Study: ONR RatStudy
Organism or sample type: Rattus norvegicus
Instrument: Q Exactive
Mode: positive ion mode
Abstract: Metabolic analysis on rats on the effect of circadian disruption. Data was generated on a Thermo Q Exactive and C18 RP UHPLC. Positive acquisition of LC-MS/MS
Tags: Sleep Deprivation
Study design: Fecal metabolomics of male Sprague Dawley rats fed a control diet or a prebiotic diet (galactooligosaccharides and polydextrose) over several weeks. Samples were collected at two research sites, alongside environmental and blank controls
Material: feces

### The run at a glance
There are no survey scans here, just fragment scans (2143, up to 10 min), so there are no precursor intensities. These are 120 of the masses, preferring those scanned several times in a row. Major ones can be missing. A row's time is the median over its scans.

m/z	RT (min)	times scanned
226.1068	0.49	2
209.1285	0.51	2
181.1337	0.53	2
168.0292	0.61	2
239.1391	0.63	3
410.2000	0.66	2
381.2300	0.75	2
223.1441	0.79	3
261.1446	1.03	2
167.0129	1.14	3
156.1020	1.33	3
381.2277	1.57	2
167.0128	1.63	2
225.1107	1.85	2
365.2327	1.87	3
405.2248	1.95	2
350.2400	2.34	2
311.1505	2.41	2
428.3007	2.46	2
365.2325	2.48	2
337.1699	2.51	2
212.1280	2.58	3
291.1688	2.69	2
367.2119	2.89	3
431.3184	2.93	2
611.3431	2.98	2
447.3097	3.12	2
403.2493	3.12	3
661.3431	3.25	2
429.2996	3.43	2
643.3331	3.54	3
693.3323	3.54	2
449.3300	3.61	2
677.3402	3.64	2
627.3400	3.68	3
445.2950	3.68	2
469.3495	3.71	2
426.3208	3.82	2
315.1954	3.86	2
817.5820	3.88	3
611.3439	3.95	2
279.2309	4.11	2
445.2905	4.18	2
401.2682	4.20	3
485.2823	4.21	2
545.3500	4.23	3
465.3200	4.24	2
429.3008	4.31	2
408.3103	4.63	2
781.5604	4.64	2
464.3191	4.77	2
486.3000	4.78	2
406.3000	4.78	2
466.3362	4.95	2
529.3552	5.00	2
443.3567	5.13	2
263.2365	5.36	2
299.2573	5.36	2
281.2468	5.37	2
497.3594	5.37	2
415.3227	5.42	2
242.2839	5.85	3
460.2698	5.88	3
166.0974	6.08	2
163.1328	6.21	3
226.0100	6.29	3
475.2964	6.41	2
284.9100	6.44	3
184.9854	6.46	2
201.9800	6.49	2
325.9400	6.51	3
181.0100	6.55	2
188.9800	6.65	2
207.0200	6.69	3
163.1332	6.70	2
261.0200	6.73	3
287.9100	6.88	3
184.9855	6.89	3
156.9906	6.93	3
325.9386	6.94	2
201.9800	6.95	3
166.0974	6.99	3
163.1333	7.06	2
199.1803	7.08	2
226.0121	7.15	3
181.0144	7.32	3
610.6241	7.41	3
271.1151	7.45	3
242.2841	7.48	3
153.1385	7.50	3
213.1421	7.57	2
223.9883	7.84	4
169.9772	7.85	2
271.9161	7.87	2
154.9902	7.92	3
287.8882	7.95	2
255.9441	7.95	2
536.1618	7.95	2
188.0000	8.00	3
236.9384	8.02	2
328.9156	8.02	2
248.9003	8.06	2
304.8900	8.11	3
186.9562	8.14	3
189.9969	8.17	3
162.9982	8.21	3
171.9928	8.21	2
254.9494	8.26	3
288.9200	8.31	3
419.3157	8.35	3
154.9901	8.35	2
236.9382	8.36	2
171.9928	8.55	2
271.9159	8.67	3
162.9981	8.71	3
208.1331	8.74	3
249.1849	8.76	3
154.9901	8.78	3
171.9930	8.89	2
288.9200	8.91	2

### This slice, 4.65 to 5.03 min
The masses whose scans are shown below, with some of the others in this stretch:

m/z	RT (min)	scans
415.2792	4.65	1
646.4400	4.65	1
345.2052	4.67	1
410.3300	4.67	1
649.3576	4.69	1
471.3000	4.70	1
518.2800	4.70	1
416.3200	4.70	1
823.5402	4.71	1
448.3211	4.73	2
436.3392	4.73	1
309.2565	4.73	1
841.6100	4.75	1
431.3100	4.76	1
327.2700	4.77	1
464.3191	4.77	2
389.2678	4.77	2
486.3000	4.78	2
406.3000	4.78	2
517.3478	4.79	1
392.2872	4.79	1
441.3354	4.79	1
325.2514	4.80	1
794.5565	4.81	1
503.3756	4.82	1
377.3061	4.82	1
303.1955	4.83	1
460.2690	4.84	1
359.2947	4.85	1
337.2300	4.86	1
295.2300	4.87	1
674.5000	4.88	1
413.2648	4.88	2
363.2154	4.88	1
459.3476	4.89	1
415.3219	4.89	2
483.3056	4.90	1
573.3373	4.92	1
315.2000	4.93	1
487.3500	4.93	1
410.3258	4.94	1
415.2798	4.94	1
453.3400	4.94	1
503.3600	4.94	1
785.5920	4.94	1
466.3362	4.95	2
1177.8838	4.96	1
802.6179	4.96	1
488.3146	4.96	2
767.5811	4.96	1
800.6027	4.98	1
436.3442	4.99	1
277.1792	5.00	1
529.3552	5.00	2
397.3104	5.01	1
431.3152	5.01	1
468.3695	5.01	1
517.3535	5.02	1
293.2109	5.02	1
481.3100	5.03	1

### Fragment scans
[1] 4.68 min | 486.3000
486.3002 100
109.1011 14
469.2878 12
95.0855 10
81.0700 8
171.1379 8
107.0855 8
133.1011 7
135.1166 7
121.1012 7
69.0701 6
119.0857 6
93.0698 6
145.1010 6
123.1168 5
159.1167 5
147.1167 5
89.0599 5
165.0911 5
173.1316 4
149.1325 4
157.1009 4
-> Tentative composition C27H45NNaO3S+. This ion alone may not settle the call.
Fragment ions:
m/z 486.3002 C27H45NNaO3S+ (precursor)
m/z 173.1316 C13H17+
m/z 171.1379 C10H19O2+
m/z 165.0911 C10H13O2+
m/z 159.1167 C12H15+
m/z 157.1009 C12H13+
m/z 149.1325 C11H17+
m/z 147.1167 C11H15+
m/z 145.1010 C11H13+
m/z 135.1166 C10H15+
m/z 133.1011 C10H13+
m/z 123.1168 C9H15+
m/z 121.1012 C9H13+
m/z 119.0857 C9H11+
m/z 109.1011 C8H13+
m/z 107.0855 C8H11+
m/z 95.0855 C7H11+
m/z 93.0698 C7H9+
m/z 81.0700 C6H9+
m/z 69.0701 C5H9+

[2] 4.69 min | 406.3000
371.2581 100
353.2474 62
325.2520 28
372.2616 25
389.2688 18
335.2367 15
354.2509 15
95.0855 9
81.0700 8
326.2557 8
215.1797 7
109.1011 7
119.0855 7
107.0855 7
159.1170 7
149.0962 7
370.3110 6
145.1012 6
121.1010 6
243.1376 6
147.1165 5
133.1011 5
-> By mass alone: 159.1170 C12H15+, 147.1165 C11H15+, 145.1012 C11H13+, 133.1011 C10H13+, 121.1010 C9H13+, 119.0855 C9H11+, 109.1011 C8H13+, 107.0855 C8H11+, 95.0855 C7H11+, 81.0700 C6H9+.

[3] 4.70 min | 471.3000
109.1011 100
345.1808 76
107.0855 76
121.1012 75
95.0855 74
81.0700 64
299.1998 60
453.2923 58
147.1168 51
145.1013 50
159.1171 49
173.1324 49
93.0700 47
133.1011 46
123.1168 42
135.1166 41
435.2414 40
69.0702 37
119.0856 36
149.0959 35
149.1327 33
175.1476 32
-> By mass alone: 173.1324 C13H17+, 159.1171 C12H15+, 149.1327 C11H17+, 147.1168 C11H15+, 145.1013 C11H13+, 135.1166 C10H15+, 133.1011 C10H13+, 123.1168 C9H15+, 121.1012 C9H13+, 119.0856 C9H11+, 109.1011 C8H13+, 107.0855 C8H11+, 95.0855 C7H11+, 93.0700 C7H9+, 81.0700 C6H9+, 69.0702 C5H9+.

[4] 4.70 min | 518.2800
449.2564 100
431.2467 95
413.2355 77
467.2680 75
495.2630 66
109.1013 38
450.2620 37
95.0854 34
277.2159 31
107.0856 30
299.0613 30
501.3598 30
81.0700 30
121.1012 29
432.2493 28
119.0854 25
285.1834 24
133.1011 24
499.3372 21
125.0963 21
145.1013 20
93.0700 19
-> By mass alone: 145.1013 C11H13+, 133.1011 C10H13+, 121.1012 C9H13+, 119.0854 C9H11+, 109.1013 C8H13+, 107.0856 C8H11+, 95.0854 C7H11+, 93.0700 C7H9+, 81.0700 C6H9+.

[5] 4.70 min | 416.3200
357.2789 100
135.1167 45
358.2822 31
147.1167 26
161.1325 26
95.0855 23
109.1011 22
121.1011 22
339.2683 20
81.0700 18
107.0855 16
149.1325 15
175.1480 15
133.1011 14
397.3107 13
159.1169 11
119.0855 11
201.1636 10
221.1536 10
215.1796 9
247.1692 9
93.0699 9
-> By mass alone: 161.1325 C12H17+, 159.1169 C12H15+, 149.1325 C11H17+, 147.1167 C11H15+, 135.1167 C10H15+, 133.1011 C10H13+, 121.1011 C9H13+, 119.0855 C9H11+, 109.1011 C8H13+, 107.0855 C8H11+, 95.0855 C7H11+, 93.0699 C7H9+, 81.0700 C6H9+.

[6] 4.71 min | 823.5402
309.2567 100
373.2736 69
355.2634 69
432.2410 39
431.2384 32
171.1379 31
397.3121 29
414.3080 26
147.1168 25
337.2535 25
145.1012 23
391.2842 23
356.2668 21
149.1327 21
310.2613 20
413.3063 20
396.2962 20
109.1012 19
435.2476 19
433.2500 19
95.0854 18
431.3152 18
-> By mass alone: 149.1327 C11H17+, 147.1168 C11H15+, 145.1012 C11H13+, 109.1012 C8H13+, 95.0854 C7H11+.

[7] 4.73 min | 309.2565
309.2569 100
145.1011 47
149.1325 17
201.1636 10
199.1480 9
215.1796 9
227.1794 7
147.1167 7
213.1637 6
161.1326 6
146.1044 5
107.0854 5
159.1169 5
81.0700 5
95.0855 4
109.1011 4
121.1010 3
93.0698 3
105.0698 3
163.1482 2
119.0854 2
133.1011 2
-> Tentative composition C23H33+. May be an in-source fragment.
Fragment ions:
m/z 309.2569 C23H33+ (precursor)
m/z 227.1794 C17H23+ (C6H10 lost)
m/z 215.1796 C16H23+ (C7H10 lost)
m/z 213.1637 C16H21+ (C7H12 lost)
m/z 201.1636 C15H21+
m/z 199.1480 C15H19+
m/z 163.1482 C12H19+
m/z 161.1326 C12H17+
m/z 159.1169 C12H15+
m/z 149.1325 C11H17+
m/z 147.1167 C11H15+
m/z 145.1011 C11H13+
m/z 133.1011 C10H13+
m/z 121.1010 C9H13+
m/z 119.0854 C9H11+
m/z 109.1011 C8H13+
m/z 107.0854 C8H11+
m/z 105.0698 C8H9+
m/z 95.0855 C7H11+
m/z 93.0698 C7H9+
m/z 81.0700 C6H9+

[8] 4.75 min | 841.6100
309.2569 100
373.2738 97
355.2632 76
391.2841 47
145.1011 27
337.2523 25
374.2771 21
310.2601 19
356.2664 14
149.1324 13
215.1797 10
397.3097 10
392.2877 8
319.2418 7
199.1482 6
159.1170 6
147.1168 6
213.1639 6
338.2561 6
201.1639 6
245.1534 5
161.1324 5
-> By mass alone: 161.1324 C12H17+, 159.1170 C12H15+, 149.1324 C11H17+, 147.1168 C11H15+, 145.1011 C11H13+.

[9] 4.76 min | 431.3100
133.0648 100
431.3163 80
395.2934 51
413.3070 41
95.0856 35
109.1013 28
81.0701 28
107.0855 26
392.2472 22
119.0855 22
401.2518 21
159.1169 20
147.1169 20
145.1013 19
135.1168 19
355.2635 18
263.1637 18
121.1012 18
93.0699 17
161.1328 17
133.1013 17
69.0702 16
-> By mass alone: 161.1328 C12H17+, 159.1169 C12H15+, 147.1169 C11H15+, 145.1013 C11H13+, 135.1168 C10H15+, 133.1013 C10H13+, 121.1012 C9H13+, 119.0855 C9H11+, 109.1013 C8H13+, 107.0855 C8H11+, 95.0856 C7H11+, 93.0699 C7H9+, 81.0701 C6H9+, 69.0702 C5H9+.

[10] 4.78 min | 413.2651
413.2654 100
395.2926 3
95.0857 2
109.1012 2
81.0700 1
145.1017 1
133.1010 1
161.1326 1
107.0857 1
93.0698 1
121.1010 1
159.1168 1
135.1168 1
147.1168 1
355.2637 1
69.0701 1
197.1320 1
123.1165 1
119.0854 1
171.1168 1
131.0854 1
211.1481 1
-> Ion C24H38NaO4+, likely [M+Na]+ of C24H38O4; structure open. A better scan would help confirm this.
Fragment ions:
m/z 413.2654 C24H38NaO4+ (precursor)
m/z 355.2637 C24H35O2+
m/z 211.1481 C16H19+
m/z 197.1320 C15H17+
m/z 171.1168 C13H15+
m/z 161.1326 C12H17+
m/z 159.1168 C12H15+
m/z 147.1168 C11H15+
m/z 145.1017 C11H13+
m/z 135.1168 C10H15+
m/z 133.1010 C10H13+
m/z 131.0854 C10H11+
m/z 123.1165 C9H15+
m/z 121.1010 C9H13+
m/z 119.0854 C9H11+
m/z 109.1012 C8H13+
m/z 107.0857 C8H11+
m/z 95.0857 C7H11+
m/z 93.0698 C7H9+
m/z 81.0700 C6H9+
m/z 69.0701 C5H9+
Ranked candidates for C24H38O4 [M+Na]+:
CC(CCC(=O)O)C1CCC2C3CC(=O)C4CC(O)CCC4(C)C3CCC12C, p=0.06
3alpha,7beta-Dihydroxy-5beta-chol-22-en-24-oic Acid, CC(C=CC(=O)O)C1CCC2C3C(O)CC4CC(O)CCC4(C)C3CCC12C, p=0.05
12alpha-hydroxy-3-oxo-5beta-cholan-24-oate, CC(CCC(=O)O)C1CCC2C3CCC4CC(=O)CCC4(C)C3CC(O)C12C, p=0.03
not listed, p=0.86

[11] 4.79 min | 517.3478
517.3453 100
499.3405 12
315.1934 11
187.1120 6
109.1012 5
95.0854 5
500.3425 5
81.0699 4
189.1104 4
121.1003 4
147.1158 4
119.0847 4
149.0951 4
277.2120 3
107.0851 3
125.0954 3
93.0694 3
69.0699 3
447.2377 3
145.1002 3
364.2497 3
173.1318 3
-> Candidate ion formulas, none certain: C26H49N2O8+, score 0.72. The first would be C26H48N2O8 as [M+H]+. Assuming C26H49N2O8+: peaks explained: 499.3405 C26H47N2O7+, 315.1934 C15H27N2O5+, 277.2120 C13H29N2O4+, 187.1120 C13H15O+, 173.1318 C13H17+, 149.0951 C10H13O+, 147.1158 C11H15+, 145.1002 C11H13+, 125.0954 C8H13O+, 121.1003 C9H13+, 119.0847 C9H11+, 109.1012 C8H13+, 107.0851 C8H11+, 95.0854 C7H11+, 93.0694 C7H9+, 81.0699 C6H9+, 69.0699 C5H9+.

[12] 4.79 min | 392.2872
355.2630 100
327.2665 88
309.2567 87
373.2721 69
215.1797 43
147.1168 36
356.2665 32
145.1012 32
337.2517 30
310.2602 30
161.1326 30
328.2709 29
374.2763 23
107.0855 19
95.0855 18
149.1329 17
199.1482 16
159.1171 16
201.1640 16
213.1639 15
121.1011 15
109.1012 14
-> [M+H]+ of C24H38O4; probably 12-Ketolithocholic acid, CC(CCC(=O)O)C1CCC2C3CCC4CC(O)CCC4(C)C3CC(=O)C12C or a near isomer. What was isolated is the M+1 isotope of that ion.

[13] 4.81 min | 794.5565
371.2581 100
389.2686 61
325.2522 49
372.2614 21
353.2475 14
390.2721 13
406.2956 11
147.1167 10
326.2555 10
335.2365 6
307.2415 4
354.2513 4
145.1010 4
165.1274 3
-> [2M+NH4]+ of C24H36O4; best candidate, uncertain: 3,12-Diketocholanic acid, CC(CCC(=O)O)C1CCC2C3CCC4CC(=O)CCC4(C)C3CC(=O)C12C. Likely class: Steroids and steroid derivatives. This ion alone may not settle the call.
Fragment ions:
m/z 406.2956 C24H40NO4+
m/z 389.2686 C24H37O4+
m/z 371.2581 C24H35O3+
m/z 353.2475 C24H33O2+
m/z 335.2365 C24H31O+
m/z 325.2522 C23H33O+
m/z 147.1167 C11H15+

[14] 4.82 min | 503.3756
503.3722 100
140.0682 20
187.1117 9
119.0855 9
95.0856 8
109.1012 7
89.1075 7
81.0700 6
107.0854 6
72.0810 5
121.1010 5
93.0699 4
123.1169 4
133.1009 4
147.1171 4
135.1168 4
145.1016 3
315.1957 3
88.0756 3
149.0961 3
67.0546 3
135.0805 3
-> Tentative composition C31H51O5+. A better scan would help confirm this.
Fragment ions:
m/z 503.3722 C31H51O5+ (precursor)
m/z 315.1957 C20H27O3+
m/z 187.1117 C13H15O+
m/z 149.0961 C10H13O+
m/z 147.1171 C11H15+
m/z 145.1016 C11H13+
m/z 135.1168 C10H15+
m/z 135.0805 C9H11O+
m/z 133.1009 C10H13+
m/z 123.1169 C9H15+
m/z 121.1010 C9H13+
m/z 119.0855 C9H11+
m/z 109.1012 C8H13+
m/z 107.0854 C8H11+
m/z 95.0856 C7H11+
m/z 93.0699 C7H9+
m/z 81.0700 C6H9+
m/z 67.0546 C5H7+

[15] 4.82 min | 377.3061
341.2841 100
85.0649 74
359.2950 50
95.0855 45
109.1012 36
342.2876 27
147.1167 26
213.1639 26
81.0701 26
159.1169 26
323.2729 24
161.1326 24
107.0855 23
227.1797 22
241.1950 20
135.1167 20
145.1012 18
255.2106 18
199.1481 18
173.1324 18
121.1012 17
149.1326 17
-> The ion is C24H41O3+.
Fragment ions:
m/z 359.2950 C24H39O2+ (H2O lost)
m/z 341.2841 C24H37O+ (2 H2O lost)
m/z 323.2729 C24H35+ (3 H2O lost)
m/z 199.1481 C15H19+
m/z 173.1324 C13H17+
m/z 161.1326 C12H17+
m/z 159.1169 C12H15+
m/z 149.1326 C11H17+
m/z 147.1167 C11H15+
m/z 145.1012 C11H13+
m/z 135.1167 C10H15+
m/z 121.1012 C9H13+
m/z 109.1012 C8H13+
m/z 107.0855 C8H11+
m/z 95.0855 C7H11+
m/z 85.0649 C5H9O+
m/z 81.0701 C6H9+

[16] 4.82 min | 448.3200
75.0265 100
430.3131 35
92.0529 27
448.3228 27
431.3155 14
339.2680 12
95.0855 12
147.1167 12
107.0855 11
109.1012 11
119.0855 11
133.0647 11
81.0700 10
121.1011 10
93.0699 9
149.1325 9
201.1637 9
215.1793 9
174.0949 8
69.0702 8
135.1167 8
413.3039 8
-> Tentative composition C27H46NO2S+.
Fragment ions:
m/z 448.3228 C27H46NO2S+ (precursor)
m/z 430.3131 C27H44NOS+ (H2O lost)
m/z 339.2680 C24H35O+
m/z 215.1793 C16H23+
m/z 201.1637 C15H21+
m/z 174.0949 C8H16NOS+
m/z 149.1325 C11H17+
m/z 147.1167 C11H15+
m/z 135.1167 C10H15+
m/z 133.0647 C9H9O+
m/z 121.1011 C9H13+
m/z 119.0855 C9H11+
m/z 109.1012 C8H13+
m/z 107.0855 C8H11+
m/z 95.0855 C7H11+
m/z 93.0699 C7H9+
m/z 92.0529 C3H10NS+
m/z 81.0700 C6H9+
m/z 75.0265 C3H7S+
m/z 69.0702 C5H9+

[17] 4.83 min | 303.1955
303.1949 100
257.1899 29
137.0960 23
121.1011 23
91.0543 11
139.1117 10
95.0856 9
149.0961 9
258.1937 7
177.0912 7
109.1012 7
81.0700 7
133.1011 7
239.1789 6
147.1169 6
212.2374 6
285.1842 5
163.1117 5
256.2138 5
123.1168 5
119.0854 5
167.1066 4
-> The ion is C19H27O3+.
Fragment ions:
m/z 303.1949 C19H27O3+ (precursor)
m/z 285.1842 C19H25O2+ (H2O lost)
m/z 257.1899 C18H25O+ (CH2O2 lost)
m/z 239.1789 C18H23+ (CH2O2 + H2O lost)
m/z 177.0912 C11H13O2+
m/z 167.1066 C10H15O2+
m/z 163.1117 C11H15O+
m/z 149.0961 C10H13O+
m/z 147.1169 C11H15+
m/z 139.1117 C9H15O+
m/z 137.0960 C9H13O+
m/z 133.1011 C10H13+
m/z 123.1168 C9H15+
m/z 121.1011 C9H13+
m/z 119.0854 C9H11+
m/z 109.1012 C8H13+
m/z 95.0856 C7H11+
m/z 91.0543 C7H7+
m/z 81.0700 C6H9+

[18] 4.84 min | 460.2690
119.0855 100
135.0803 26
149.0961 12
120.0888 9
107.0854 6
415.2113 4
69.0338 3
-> Ion C26H38NO6+, likely [M+NH4]+ of C26H34O6; structure open. A better scan would help confirm this.
Fragment ions:
m/z 415.2113 C24H31O6+ (C2H7N lost)
m/z 149.0961 C10H13O+
m/z 135.0803 C9H11O+
m/z 119.0855 C9H11+
m/z 107.0854 C8H11+

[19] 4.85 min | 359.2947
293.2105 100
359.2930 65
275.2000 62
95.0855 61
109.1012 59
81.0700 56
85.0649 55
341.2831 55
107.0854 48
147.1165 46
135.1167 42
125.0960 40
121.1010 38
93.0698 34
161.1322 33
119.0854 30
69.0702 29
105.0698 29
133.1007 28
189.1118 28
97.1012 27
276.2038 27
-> The ion is C24H39O2+.
Fragment ions:
m/z 359.2930 C24H39O2+ (precursor)
m/z 341.2831 C24H37O+ (H2O lost)
m/z 275.2000 C18H27O2+ (C6H12 lost)
m/z 161.1322 C12H17+
m/z 147.1165 C11H15+
m/z 135.1167 C10H15+
m/z 133.1007 C10H13+
m/z 125.0960 C8H13O+
m/z 121.1010 C9H13+
m/z 119.0854 C9H11+
m/z 109.1012 C8H13+
m/z 107.0854 C8H11+
m/z 105.0698 C8H9+
m/z 97.1012 C7H13+
m/z 95.0855 C7H11+
m/z 93.0698 C7H9+
m/z 85.0649 C5H9O+
m/z 81.0700 C6H9+
m/z 69.0702 C5H9+

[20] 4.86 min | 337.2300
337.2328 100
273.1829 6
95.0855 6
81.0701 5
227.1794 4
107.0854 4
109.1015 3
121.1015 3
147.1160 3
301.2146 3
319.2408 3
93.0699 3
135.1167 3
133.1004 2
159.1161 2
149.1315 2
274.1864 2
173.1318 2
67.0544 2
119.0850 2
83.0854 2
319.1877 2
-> By mass alone: 159.1161 C12H15+, 135.1167 C10H15+, 133.1004 C10H13+, 121.1015 C9H13+, 119.0850 C9H11+, 109.1015 C8H13+, 107.0854 C8H11+, 95.0855 C7H11+, 93.0699 C7H9+, 83.0854 C6H11+, 81.0701 C6H9+, 67.0544 C5H7+.

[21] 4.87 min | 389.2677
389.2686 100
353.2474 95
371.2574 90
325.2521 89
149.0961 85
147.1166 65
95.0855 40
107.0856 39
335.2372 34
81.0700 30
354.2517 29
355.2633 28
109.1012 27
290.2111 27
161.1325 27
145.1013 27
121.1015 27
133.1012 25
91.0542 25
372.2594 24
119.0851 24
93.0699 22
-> Level 3: related to the [M+H-H2O]+ ion of Deoxycholic acid, CC(CCC(=O)O)C1CCC2C3CCC4CC(O)CCC4(C)C3CC(O)C12C, with +O -H2 (+13.9793 Da). Ion formula C24H37O4+. Treat the relationship as a lead only.
Fragment ions:
m/z 389.2686 C24H37O4+ (precursor)
m/z 371.2574 C24H35O3+ (H2O lost)
m/z 353.2474 C24H33O2+ (2 H2O lost)
m/z 335.2372 C24H31O+ (3 H2O lost)
m/z 325.2521 C23H33O+ (CH2O2 + H2O lost)
m/z 161.1325 C12H17+
m/z 149.0961 C10H13O+
m/z 147.1166 C11H15+
m/z 145.1013 C11H13+
m/z 133.1012 C10H13+
m/z 121.1015 C9H13+
m/z 119.0851 C9H11+
m/z 109.1012 C8H13+
m/z 107.0856 C8H11+
m/z 95.0855 C7H11+
m/z 93.0699 C7H9+
m/z 91.0542 C7H7+
m/z 81.0700 C6H9+

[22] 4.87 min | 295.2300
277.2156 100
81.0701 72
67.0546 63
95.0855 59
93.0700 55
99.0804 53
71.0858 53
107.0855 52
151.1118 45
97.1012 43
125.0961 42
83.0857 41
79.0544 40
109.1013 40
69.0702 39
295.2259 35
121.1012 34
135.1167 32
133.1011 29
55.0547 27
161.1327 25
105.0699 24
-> By mass alone: 95.0855 C7H11+, 93.0700 C7H9+, 83.0857 C6H11+, 81.0701 C6H9+, 79.0544 C6H7+, 71.0858 C5H11+, 69.0702 C5H9+, 67.0546 C5H7+, 55.0547 C4H7+.

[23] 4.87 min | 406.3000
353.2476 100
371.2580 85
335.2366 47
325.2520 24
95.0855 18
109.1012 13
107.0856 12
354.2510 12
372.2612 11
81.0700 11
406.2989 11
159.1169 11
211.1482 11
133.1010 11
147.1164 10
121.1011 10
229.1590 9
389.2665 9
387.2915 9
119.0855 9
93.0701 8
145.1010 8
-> By mass alone: 159.1169 C12H15+, 147.1164 C11H15+, 145.1010 C11H13+, 133.1010 C10H13+, 121.1011 C9H13+, 119.0855 C9H11+, 109.1012 C8H13+, 107.0856 C8H11+, 95.0855 C7H11+, 93.0701 C7H9+, 81.0700 C6H9+.

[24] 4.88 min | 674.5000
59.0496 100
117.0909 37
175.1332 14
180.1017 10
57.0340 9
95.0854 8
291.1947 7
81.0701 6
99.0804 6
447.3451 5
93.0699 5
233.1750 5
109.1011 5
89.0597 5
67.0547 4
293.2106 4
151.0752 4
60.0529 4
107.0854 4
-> [M+NH4]+ of C33H68O12, probably PPG (11), CC(O)COC(C)COC(C)COC(C)COC(C)COC(C)COC(C)COC(C)COC(C)COC(C)COC(C)CO. Likely class: Organooxygen compounds.
Fragment ions:
m/z 293.2106 C18H29O3+
m/z 291.1947 C18H27O3+
m/z 233.1750 C12H25O4+
m/z 180.1017 C10H14NO2+
m/z 175.1332 C9H19O3+
m/z 151.0752 C9H11O2+
m/z 117.0909 C6H13O2+
m/z 109.1011 C8H13+
m/z 99.0804 C6H11O+
m/z 95.0854 C7H11+
m/z 93.0699 C7H9+
m/z 89.0597 C4H9O2+ (piece *COC(C)CO)
m/z 81.0701 C6H9+
m/z 67.0547 C5H7+
m/z 59.0496 C3H7O+
m/z 57.0340 C3H5O+
Ranked candidates for C33H68O12 [M+NH4]+:
PPG (11), CC(O)COC(C)COC(C)COC(C)COC(C)COC(C)COC(C)COC(C)COC(C)COC(C)COC(C)CO, p=0.89
not listed, p=0.11

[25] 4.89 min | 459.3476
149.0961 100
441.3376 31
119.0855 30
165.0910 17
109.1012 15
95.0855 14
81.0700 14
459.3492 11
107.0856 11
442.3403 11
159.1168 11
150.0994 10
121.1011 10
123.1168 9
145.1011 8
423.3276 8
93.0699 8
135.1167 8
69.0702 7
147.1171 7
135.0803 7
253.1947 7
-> Tentative composition C29H47O4+.
Fragment ions:
m/z 459.3492 C29H47O4+ (precursor)
m/z 441.3376 C29H45O3+ (H2O lost)
m/z 423.3276 C29H43O2+ (2 H2O lost)
m/z 253.1947 C19H25+
m/z 165.0910 C10H13O2+
m/z 159.1168 C12H15+
m/z 149.0961 C10H13O+
m/z 147.1171 C11H15+
m/z 145.1011 C11H13+
m/z 135.1167 C10H15+
m/z 135.0803 C9H11O+
m/z 123.1168 C9H15+
m/z 121.1011 C9H13+
m/z 119.0855 C9H11+
m/z 109.1012 C8H13+
m/z 107.0856 C8H11+
m/z 95.0855 C7H11+
m/z 93.0699 C7H9+
m/z 81.0700 C6H9+
m/z 69.0702 C5H9+

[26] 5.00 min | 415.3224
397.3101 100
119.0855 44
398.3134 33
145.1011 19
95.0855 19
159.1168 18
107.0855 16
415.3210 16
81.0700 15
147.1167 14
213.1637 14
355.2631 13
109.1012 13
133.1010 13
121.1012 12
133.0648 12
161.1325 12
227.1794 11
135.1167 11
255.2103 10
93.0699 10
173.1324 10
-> [M+H-2H2O]+ of C27H46O5; probably trihydroxycholestanoic acid, CC(CCCC(C)C1CCC2C3C(O)CC4CC(O)CCC4(C)C3CC(O)C12C)C(=O)O or a near isomer.
Fragment ions:
m/z 415.3210 C27H43O3+ (precursor)
m/z 397.3101 C27H41O2+ (H2O lost)
m/z 355.2631 C24H35O2+ (C3H8O lost)
m/z 255.2103 C19H27+
m/z 227.1794 C17H23+
m/z 213.1637 C16H21+
m/z 173.1324 C13H17+
m/z 161.1325 C12H17+
m/z 159.1168 C12H15+
m/z 147.1167 C11H15+
m/z 145.1011 C11H13+
m/z 135.1167 C10H15+
m/z 133.1010 C10H13+
m/z 133.0648 C9H9O+
m/z 121.1012 C9H13+
m/z 119.0855 C9H11+
m/z 109.1012 C8H13+
m/z 107.0855 C8H11+
m/z 95.0855 C7H11+
m/z 93.0699 C7H9+
m/z 81.0700 C6H9+
Ranked candidates for C27H46O5 [M+H-2H2O]+:
trihydroxycholestanoic acid, CC(CCCC(C)C1CCC2C3C(O)CC4CC(O)CCC4(C)C3CC(O)C12C)C(=O)O, p=0.21
CC(CCCC(C)C1CC(O)C2C3C(O)CC4CC(O)CCC4(C)C3CCC12C)C(=O)O, p=0.06
CCC1C(O)C2C(CC(O)C3(C)C(C(C)CC(C)C(=O)O)CCC23)C2(C)CCC(O)CC12, p=0.04
not listed, p=0.69

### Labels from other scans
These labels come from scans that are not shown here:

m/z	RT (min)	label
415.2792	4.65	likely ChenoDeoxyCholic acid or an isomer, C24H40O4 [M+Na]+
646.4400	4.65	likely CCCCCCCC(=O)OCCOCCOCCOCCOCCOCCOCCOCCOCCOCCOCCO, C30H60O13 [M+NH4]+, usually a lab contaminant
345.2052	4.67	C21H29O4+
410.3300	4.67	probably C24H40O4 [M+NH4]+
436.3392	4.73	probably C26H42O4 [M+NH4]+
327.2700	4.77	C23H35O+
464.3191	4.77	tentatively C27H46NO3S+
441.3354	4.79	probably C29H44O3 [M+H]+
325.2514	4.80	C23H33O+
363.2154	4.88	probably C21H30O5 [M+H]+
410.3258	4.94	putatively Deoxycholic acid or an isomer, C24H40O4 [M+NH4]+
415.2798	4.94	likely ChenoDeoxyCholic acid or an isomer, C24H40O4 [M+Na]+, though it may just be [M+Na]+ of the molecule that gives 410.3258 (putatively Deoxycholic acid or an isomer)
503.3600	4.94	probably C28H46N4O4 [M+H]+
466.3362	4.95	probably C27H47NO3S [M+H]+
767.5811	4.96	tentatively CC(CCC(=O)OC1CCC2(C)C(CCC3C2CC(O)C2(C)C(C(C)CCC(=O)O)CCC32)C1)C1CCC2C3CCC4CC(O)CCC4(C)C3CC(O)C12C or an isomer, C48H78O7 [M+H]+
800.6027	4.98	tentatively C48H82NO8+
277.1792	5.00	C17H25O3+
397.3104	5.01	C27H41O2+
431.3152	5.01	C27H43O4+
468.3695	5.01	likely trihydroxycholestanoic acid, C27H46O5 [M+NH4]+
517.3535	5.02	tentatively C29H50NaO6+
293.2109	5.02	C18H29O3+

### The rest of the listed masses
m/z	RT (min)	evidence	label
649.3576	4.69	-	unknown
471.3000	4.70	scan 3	unknown
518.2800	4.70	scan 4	unknown
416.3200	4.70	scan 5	unknown
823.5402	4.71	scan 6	unknown
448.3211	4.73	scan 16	tentatively C27H46NO2S+
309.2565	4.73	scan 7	tentatively C23H33+
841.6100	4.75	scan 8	unknown
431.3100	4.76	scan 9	unknown
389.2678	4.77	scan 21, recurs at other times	C24H37O4+ (perhaps background, or a peak's tail)
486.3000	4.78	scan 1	tentatively C27H45NNaO3S+
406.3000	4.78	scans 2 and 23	unknown
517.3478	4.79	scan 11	unknown
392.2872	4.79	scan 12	perhaps an isotope peak of C24H39O4+
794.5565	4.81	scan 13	tentatively 3,12-Diketocholanic acid, C24H36O4 [2M+NH4]+
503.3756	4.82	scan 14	tentatively C31H51O5+
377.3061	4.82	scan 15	C24H41O3+
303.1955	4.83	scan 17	C19H27O3+
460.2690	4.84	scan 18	probably C26H34O6 [M+NH4]+
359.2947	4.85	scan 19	C24H39O2+
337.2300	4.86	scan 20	unknown
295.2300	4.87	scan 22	unknown
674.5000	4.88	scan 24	likely PPG (11), C33H68O12 [M+NH4]+, usually a lab contaminant
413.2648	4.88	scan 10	probably C24H38O4 [M+Na]+
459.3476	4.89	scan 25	tentatively C29H47O4+
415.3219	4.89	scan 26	likely trihydroxycholestanoic acid or an isomer, C27H46O5 [M+H-2H2O]+
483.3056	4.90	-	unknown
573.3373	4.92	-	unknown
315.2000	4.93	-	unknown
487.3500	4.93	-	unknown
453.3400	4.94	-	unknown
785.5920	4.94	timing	probably [2M+H]+ of the molecule that gives 410.3258 (putatively Deoxycholic acid or an isomer)
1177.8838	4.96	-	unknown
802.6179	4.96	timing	probably [2M+NH4]+ of the molecule that gives 410.3258 (putatively Deoxycholic acid or an isomer)
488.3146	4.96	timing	probably [M+Na]+ of the molecule that gives 466.3362 (C27H47NO3S)
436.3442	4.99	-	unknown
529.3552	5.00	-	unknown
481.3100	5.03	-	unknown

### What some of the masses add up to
- At 4.94 min, 3 masses probably come from one molecule, putatively Deoxycholic acid or an isomer (C24H40O4): 410.3258 [M+NH4]+, 785.5920 [2M+H]+ and 802.6179 [2M+NH4]+.
- At 4.95 min, 2 masses probably come from one molecule, C27H47NO3S: 466.3362 [M+H]+ and 488.3146 [M+Na]+.